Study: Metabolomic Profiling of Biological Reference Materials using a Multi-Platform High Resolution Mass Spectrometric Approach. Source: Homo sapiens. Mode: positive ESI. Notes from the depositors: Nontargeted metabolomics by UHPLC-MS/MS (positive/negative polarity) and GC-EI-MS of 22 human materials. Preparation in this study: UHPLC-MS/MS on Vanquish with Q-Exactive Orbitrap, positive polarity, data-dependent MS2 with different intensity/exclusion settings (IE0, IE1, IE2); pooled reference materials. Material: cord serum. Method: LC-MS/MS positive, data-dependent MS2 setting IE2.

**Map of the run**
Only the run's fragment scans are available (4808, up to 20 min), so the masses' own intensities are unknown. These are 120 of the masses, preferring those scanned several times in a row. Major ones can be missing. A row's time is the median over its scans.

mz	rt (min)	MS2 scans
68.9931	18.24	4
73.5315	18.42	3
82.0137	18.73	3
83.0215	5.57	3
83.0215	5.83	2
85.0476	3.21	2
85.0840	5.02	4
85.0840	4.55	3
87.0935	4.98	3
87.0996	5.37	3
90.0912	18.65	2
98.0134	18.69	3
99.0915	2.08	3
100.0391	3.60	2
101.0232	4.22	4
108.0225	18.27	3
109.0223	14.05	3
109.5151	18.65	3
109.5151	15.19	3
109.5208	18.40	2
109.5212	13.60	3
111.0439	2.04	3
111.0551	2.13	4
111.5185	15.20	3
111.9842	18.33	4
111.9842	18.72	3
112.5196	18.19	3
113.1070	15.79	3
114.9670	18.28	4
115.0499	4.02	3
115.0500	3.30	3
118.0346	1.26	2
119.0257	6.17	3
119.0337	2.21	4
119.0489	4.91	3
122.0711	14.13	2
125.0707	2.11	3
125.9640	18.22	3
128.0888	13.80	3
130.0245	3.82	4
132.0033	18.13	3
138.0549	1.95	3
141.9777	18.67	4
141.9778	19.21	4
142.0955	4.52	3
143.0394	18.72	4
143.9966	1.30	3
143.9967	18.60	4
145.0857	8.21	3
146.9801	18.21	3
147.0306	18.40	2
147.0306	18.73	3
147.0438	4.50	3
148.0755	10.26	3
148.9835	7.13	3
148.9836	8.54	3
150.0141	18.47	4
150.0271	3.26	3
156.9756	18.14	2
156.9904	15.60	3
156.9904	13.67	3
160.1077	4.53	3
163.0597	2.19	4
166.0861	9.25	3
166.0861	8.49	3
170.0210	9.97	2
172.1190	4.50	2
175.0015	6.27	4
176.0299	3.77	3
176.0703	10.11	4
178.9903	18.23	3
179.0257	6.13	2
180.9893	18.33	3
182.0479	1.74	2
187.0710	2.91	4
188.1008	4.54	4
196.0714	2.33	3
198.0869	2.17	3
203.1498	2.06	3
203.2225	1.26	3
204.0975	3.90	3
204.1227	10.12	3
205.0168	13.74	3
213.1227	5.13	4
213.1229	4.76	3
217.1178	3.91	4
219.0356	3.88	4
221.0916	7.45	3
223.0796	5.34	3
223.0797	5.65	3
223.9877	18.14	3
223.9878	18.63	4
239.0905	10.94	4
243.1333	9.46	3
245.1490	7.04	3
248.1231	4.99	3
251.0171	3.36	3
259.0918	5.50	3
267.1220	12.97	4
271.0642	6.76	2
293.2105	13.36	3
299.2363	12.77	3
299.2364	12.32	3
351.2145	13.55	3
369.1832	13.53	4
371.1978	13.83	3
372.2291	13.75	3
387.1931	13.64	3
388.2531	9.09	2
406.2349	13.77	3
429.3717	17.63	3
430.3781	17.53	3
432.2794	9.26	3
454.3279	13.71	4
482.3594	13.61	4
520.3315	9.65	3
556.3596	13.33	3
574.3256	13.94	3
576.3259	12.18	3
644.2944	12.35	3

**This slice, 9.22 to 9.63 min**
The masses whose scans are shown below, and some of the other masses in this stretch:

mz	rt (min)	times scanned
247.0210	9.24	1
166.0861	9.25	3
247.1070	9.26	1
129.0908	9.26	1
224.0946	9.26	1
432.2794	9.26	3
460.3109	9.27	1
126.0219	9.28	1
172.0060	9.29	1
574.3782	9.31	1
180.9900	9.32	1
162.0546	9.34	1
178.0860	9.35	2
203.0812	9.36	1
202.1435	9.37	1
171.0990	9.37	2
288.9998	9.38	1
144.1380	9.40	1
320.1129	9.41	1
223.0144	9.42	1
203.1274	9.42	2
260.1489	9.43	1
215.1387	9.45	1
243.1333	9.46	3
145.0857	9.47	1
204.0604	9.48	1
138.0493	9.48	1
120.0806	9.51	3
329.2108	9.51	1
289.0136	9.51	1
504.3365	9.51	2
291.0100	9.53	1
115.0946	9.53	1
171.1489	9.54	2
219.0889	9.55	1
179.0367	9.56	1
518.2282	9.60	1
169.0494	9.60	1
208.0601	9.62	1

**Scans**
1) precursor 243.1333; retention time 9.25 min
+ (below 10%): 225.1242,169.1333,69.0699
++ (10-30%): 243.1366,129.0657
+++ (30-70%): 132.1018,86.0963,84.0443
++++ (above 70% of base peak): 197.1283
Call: Ion C11H19N2O4+, likely [M+H]+ of C11H18N2O4; structure open. Estimated probability 0.84.
Ranked candidates for C11H18N2O4 [M+H]+: 3-(5-butan-2-yl-3,6-dioxopiperazin-2-yl)propanoic acid, CCC(C)C1NC(=O)C(CCC(=O)O)NC1=O (0.06); PyroglutamylIsoleucine, CCC(C)C(NC(=O)C1CCC(=O)N1)C(=O)O (0.06); Pyroglutamylleucine, CC(C)CC(NC(=O)C1CCC(=O)N1)C(=O)O (0.05); none of these (0.83)
Peaks: 197.1283 C10H17N2O2+; 132.1018 C6H14NO2+; 129.0657 C5H9N2O2+; 86.0963 C5H12N+; 84.0443 C4H6NO+

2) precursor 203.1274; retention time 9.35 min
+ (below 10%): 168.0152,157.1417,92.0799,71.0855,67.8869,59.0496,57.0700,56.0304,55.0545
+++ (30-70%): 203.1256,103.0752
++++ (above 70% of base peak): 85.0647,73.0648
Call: Ion formula C10H19O4+; adduct and structure open. Estimated probability 1.00.
Ranked candidates for C10H18O4 [M+H]+: 1,4-Butanediol diglycidyl ether, C(CCOCC1CO1)COCC1CO1 (0.18); none of these (0.82)
Peaks: 203.1256 C10H19O4+ precursor; 103.0752 C5H11O2+; 85.0647 C5H9O+; 73.0648 C4H9O+; 71.0855 C5H11+; 59.0496 C3H7O+; 55.0545 C4H7+

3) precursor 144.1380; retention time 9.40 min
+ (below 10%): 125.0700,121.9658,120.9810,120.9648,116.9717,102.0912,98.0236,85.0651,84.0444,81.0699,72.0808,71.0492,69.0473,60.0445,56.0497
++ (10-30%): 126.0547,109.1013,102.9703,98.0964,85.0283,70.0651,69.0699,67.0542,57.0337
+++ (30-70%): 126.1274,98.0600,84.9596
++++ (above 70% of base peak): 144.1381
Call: Ion formula C8H18NO+; adduct and structure open. Estimated probability 0.97.
Peaks: 144.1381 C8H18NO+ precursor; 126.1274 C8H16N+; 109.1013 C8H13+; 102.0912 C5H12NO+; 98.0964 C6H12N+; 85.0651 C5H9O+; 81.0699 C6H9+; 72.0808 C4H10N+; 71.0492 C4H7O+; 70.0651 C4H8N+; 69.0699 C5H9+; 67.0542 C5H7+; 60.0445 C2H6NO+; 57.0337 C3H5O+; 56.0497 C3H6N+

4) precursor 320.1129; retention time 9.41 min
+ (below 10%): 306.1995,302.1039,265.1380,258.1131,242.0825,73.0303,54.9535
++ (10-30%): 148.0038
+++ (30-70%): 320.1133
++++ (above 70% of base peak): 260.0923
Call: Ion C11H23NNaO6S+, likely [M+Na]+ of C11H23NO6S; structure open. Another ion of the same compound would help confirm this. Estimated probability 0.85.
Peaks: 320.1133 C11H23NNaO6S+ precursor; 302.1039 C11H21NNaO5S+; 260.0923 C9H19NNaO4S+; 258.1131 C10H21NNaO3S+; 242.0825 C9H17NNaO3S+; 148.0038 C2H7NNaO3S+

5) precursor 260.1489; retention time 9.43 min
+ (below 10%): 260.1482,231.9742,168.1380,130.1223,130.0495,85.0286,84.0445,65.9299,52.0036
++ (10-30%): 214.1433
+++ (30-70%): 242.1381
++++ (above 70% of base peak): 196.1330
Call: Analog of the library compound (CCCNC(CCC(=O)O)C(=O)O); mass difference +70.0419, +C4H6O. (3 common, 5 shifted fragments) Formula C12H21NO5, [M+H]+. The formula is firmer than the structure.
Peaks: 260.1482 C12H22NO5+ precursor; 242.1381 C12H20NO4+; 214.1433 C11H20NO3+; 196.1330 C11H18NO2+; 168.1380 C10H18NO+; 130.1223 C7H16NO+; 130.0495 C5H8NO3+; 85.0286 C4H5O2+; 84.0445 C4H6NO+

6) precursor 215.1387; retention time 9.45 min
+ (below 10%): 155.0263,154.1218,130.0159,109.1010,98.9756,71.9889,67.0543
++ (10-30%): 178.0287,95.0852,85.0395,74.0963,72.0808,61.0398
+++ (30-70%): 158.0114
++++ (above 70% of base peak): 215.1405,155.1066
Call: Ion C10H19N2O3+, likely [M+H]+ of C10H18N2O3; structure open. Estimated probability 0.76.
Ranked candidates: Dethiobiotin, CC1NC(=O)NC1CCCCCC(=O)O as [M+H]+ (0.13); CC12CCC(C(N)=O)(OC1=O)C2(C)C as [M+NH4]+ (0.03); none of these (0.84)
Peaks: 215.1405 C10H19N2O3+ precursor; 155.1066 C9H15O2+; 154.1218 C9H16NO+; 109.1010 C8H13+; 95.0852 C7H11+; 85.0395 C3H5N2O+; 74.0963 C4H12N+; 72.0808 C4H10N+; 67.0543 C5H7+

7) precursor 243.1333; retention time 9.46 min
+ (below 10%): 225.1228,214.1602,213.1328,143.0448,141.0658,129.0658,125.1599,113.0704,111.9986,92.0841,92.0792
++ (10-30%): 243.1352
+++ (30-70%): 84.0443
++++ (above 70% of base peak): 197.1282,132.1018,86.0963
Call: Ion C11H19N2O4+, likely [M+H]+ of C11H18N2O4; structure open. Estimated probability 0.82. Likely class: Carboxylic acids and derivatives.
Ranked candidates for C11H18N2O4 [M+H]+: 3-(5-butan-2-yl-3,6-dioxopiperazin-2-yl)propanoic acid, CCC(C)C1NC(=O)C(CCC(=O)O)NC1=O (0.05); PyroglutamylIsoleucine, CCC(C)C(NC(=O)C1CCC(=O)N1)C(=O)O (0.05); Pyroglutamylleucine, CC(C)CC(NC(=O)C1CCC(=O)N1)C(=O)O (0.05); none of these (0.85)
Peaks: 243.1352 C11H19N2O4+ precursor; 197.1282 C10H17N2O2+; 141.0658 C6H9N2O2+; 132.1018 C6H14NO2+; 129.0658 C5H9N2O2+; 86.0963 C5H12N+; 84.0443 C4H6NO+

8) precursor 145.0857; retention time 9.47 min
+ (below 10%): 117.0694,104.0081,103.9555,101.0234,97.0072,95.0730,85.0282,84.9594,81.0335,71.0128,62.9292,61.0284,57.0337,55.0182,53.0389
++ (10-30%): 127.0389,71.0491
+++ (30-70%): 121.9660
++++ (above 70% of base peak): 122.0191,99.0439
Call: Ion formula C7H13O3+; adduct and structure open. Much of the strong signal is not assigned to this ion.

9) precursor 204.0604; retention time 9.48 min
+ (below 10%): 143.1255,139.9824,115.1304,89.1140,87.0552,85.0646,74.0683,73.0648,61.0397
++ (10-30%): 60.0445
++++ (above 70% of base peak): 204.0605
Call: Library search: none. No confident formula. Fragments with one fitting formula: 87.0552 C3H7N2O+, 60.0445 C2H6NO+.

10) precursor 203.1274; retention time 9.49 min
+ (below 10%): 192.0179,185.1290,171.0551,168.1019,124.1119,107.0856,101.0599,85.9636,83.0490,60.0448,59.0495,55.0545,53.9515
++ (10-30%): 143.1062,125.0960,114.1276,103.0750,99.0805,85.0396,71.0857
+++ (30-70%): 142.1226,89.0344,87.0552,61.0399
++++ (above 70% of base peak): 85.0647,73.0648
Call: Ion formula C10H19O4+; adduct and structure open. Estimated probability 0.94.
Peaks: 143.1062 C8H15O2+; 125.0960 C8H13O+; 107.0856 C8H11+; 103.0750 C5H11O2+; 101.0599 C5H9O2+; 99.0805 C6H11O+; 85.0647 C5H9O+; 73.0648 C4H9O+; 71.0857 C5H11+; 59.0495 C3H7O+; 55.0545 C4H7+

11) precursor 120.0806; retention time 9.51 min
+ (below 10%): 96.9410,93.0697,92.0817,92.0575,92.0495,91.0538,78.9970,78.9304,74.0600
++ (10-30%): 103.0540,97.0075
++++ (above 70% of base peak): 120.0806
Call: Ion formula C8H10N+; adduct and structure open. Estimated probability 1.00.
Peaks: 120.0806 C8H10N+ precursor; 103.0540 C8H7+; 93.0697 C7H9+; 92.0495 C6H6N+; 91.0538 C7H7+

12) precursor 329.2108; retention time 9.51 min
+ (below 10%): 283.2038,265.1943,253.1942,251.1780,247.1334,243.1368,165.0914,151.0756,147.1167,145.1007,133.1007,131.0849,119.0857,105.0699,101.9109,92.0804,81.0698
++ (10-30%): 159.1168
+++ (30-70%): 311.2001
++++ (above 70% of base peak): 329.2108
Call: Ion formula C21H29O3+; adduct and structure open. Estimated probability 1.00. Likely class: Steroids and steroid derivatives.
Peaks: 329.2108 C21H29O3+ precursor; 311.2001 C21H27O2+; 265.1943 C20H25+; 253.1942 C19H25+; 247.1334 C15H19O3+; 243.1368 C16H19O2+; 165.0914 C10H13O2+; 159.1168 C12H15+; 151.0756 C9H11O2+; 147.1167 C11H15+; 145.1007 C11H13+; 133.1007 C10H13+; 131.0849 C10H11+; 119.0857 C9H11+; 105.0699 C8H9+; 81.0698 C6H9+

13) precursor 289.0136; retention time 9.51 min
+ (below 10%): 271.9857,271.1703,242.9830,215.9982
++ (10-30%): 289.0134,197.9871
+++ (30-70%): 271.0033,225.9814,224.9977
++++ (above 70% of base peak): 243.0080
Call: Ion C11H11Cl2N2O3+, likely [M+H]+ of C11H10Cl2N2O3; structure open. Estimated probability 0.95. Likely class: Indoles and derivatives.
Peaks: 289.0134 C11H11Cl2N2O3+ precursor; 271.0033 C11H9Cl2N2O2+; 243.0080 C10H9Cl2N2O+; 225.9814 C10H6Cl2NO+; 224.9977 C10H7Cl2N2+; 197.9871 C9H6Cl2N+

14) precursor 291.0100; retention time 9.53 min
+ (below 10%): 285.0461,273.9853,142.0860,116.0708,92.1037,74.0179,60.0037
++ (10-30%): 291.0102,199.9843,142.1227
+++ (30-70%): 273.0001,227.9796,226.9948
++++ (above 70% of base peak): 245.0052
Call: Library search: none. No confident formula. Neutral losses: H2O to 273.0001, CH2O2 to 245.0052, CH2O2 + H2O to 226.9948.

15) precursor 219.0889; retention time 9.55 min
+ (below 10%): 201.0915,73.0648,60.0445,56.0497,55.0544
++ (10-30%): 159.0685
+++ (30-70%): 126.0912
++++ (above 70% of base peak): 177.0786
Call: Ion C9H16ClN2O2+, likely [M+H]+ of C9H15ClN2O2; structure open. Estimated probability 0.96.
Peaks: 177.0786 C7H14ClN2O+; 159.0685 C7H12ClN2+; 126.0912 C7H12NO+; 73.0648 C4H9O+; 60.0445 C2H6NO+; 56.0497 C3H6N+

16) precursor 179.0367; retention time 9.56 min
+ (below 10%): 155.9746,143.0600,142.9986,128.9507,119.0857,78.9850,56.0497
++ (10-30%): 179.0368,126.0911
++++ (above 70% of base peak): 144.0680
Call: Ion formula C9H8ClN2+; adduct and structure open. Estimated probability 0.91.
Ranked candidates for C9H7ClN2 [M+H]+: 5-chloroquinolin-8-amine, Nc1ccc(Cl)c2cccnc12 (0.13); none of these (0.87)
Peaks: 179.0368 C9H8ClN2+ precursor; 144.0680 C9H8N2+•

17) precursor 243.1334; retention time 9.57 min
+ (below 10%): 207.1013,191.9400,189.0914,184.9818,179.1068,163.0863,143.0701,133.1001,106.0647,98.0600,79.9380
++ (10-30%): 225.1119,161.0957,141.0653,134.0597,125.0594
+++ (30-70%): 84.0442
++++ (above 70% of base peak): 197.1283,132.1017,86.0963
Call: Ion formula C11H19N2O4+; adduct and structure open. Estimated probability 1.00. Likely class: Carboxylic acids and derivatives.
Ranked candidates for C11H18N2O4 [M+H]+: Pyroglutamylleucine, CC(C)CC(NC(=O)C1CCC(=O)N1)C(=O)O (0.22); CC(C)CC1NC(=O)C(CCC(=O)O)NC1=O (0.06); PyroglutamylIsoleucine, CCC(C)C(NC(=O)C1CCC(=O)N1)C(=O)O (0.03); none of these (0.69)
Peaks: 197.1283 C10H17N2O2+; 163.0863 C9H11N2O+; 143.0701 C7H11O3+; 141.0653 C6H9N2O2+; 134.0597 C8H8NO+; 133.1001 C10H13+; 132.1017 C6H14NO2+; 125.0594 C7H9O2+; 106.0647 C7H8N+; 98.0600 C5H8NO+; 86.0963 C5H12N+; 84.0442 C4H6NO+

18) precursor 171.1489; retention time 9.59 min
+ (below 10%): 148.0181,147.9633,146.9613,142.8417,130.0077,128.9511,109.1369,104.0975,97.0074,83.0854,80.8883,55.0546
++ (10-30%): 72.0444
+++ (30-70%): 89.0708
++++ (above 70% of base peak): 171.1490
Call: Ion C9H19N2O+, likely [M+H]+ of C9H18N2O; structure open. Estimated probability 0.93.
Ranked candidates for C9H18N2O [M+H]+: 3-Cyclohexyl-1,1-dimethylurea, CN(C)C(=O)NC1CCCCC1 (0.38); none of these (0.62)
Peaks: 171.1490 C9H19N2O+ precursor; 89.0708 C3H9N2O+; 83.0854 C6H11+; 72.0444 C3H6NO+

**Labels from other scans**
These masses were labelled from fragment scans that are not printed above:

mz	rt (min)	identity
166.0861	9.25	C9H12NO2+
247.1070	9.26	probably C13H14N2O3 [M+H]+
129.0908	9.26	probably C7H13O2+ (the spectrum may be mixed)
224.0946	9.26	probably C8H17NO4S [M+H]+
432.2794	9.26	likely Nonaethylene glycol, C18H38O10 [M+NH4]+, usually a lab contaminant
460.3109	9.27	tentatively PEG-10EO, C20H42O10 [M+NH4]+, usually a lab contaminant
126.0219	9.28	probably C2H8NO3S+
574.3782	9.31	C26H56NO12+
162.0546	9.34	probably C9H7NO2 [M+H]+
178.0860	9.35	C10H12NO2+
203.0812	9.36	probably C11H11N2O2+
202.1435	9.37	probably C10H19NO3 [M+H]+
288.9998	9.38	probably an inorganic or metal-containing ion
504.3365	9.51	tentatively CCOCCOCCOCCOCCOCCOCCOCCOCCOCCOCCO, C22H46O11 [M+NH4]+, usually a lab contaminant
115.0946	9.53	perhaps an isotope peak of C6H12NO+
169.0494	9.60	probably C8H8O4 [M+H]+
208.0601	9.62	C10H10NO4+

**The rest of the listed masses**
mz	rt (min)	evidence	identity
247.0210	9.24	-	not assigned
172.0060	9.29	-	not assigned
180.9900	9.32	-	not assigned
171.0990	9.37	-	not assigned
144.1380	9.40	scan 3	C8H18NO+
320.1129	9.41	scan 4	probably C11H23NO6S [M+Na]+
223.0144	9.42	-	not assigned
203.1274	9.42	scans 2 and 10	C10H19O4+
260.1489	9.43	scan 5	probably C12H21NO5 [M+H]+
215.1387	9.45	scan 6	probably C10H18N2O3 [M+H]+
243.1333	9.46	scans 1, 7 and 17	probably C11H18N2O4 [M+H]+
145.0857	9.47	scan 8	probably C7H13O3+ (the spectrum may be mixed)
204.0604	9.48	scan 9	not assigned
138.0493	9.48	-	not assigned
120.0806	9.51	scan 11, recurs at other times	C8H10N+ (perhaps background, or a peak's tail)
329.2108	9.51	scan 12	C21H29O3+
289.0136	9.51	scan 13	probably C11H10Cl2N2O3 [M+H]+
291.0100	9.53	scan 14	not assigned
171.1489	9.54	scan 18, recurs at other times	probably C9H18N2O [M+H]+ (perhaps background, or a peak's tail)
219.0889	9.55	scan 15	probably C9H15ClN2O2 [M+H]+
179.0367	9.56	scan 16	C9H8ClN2+
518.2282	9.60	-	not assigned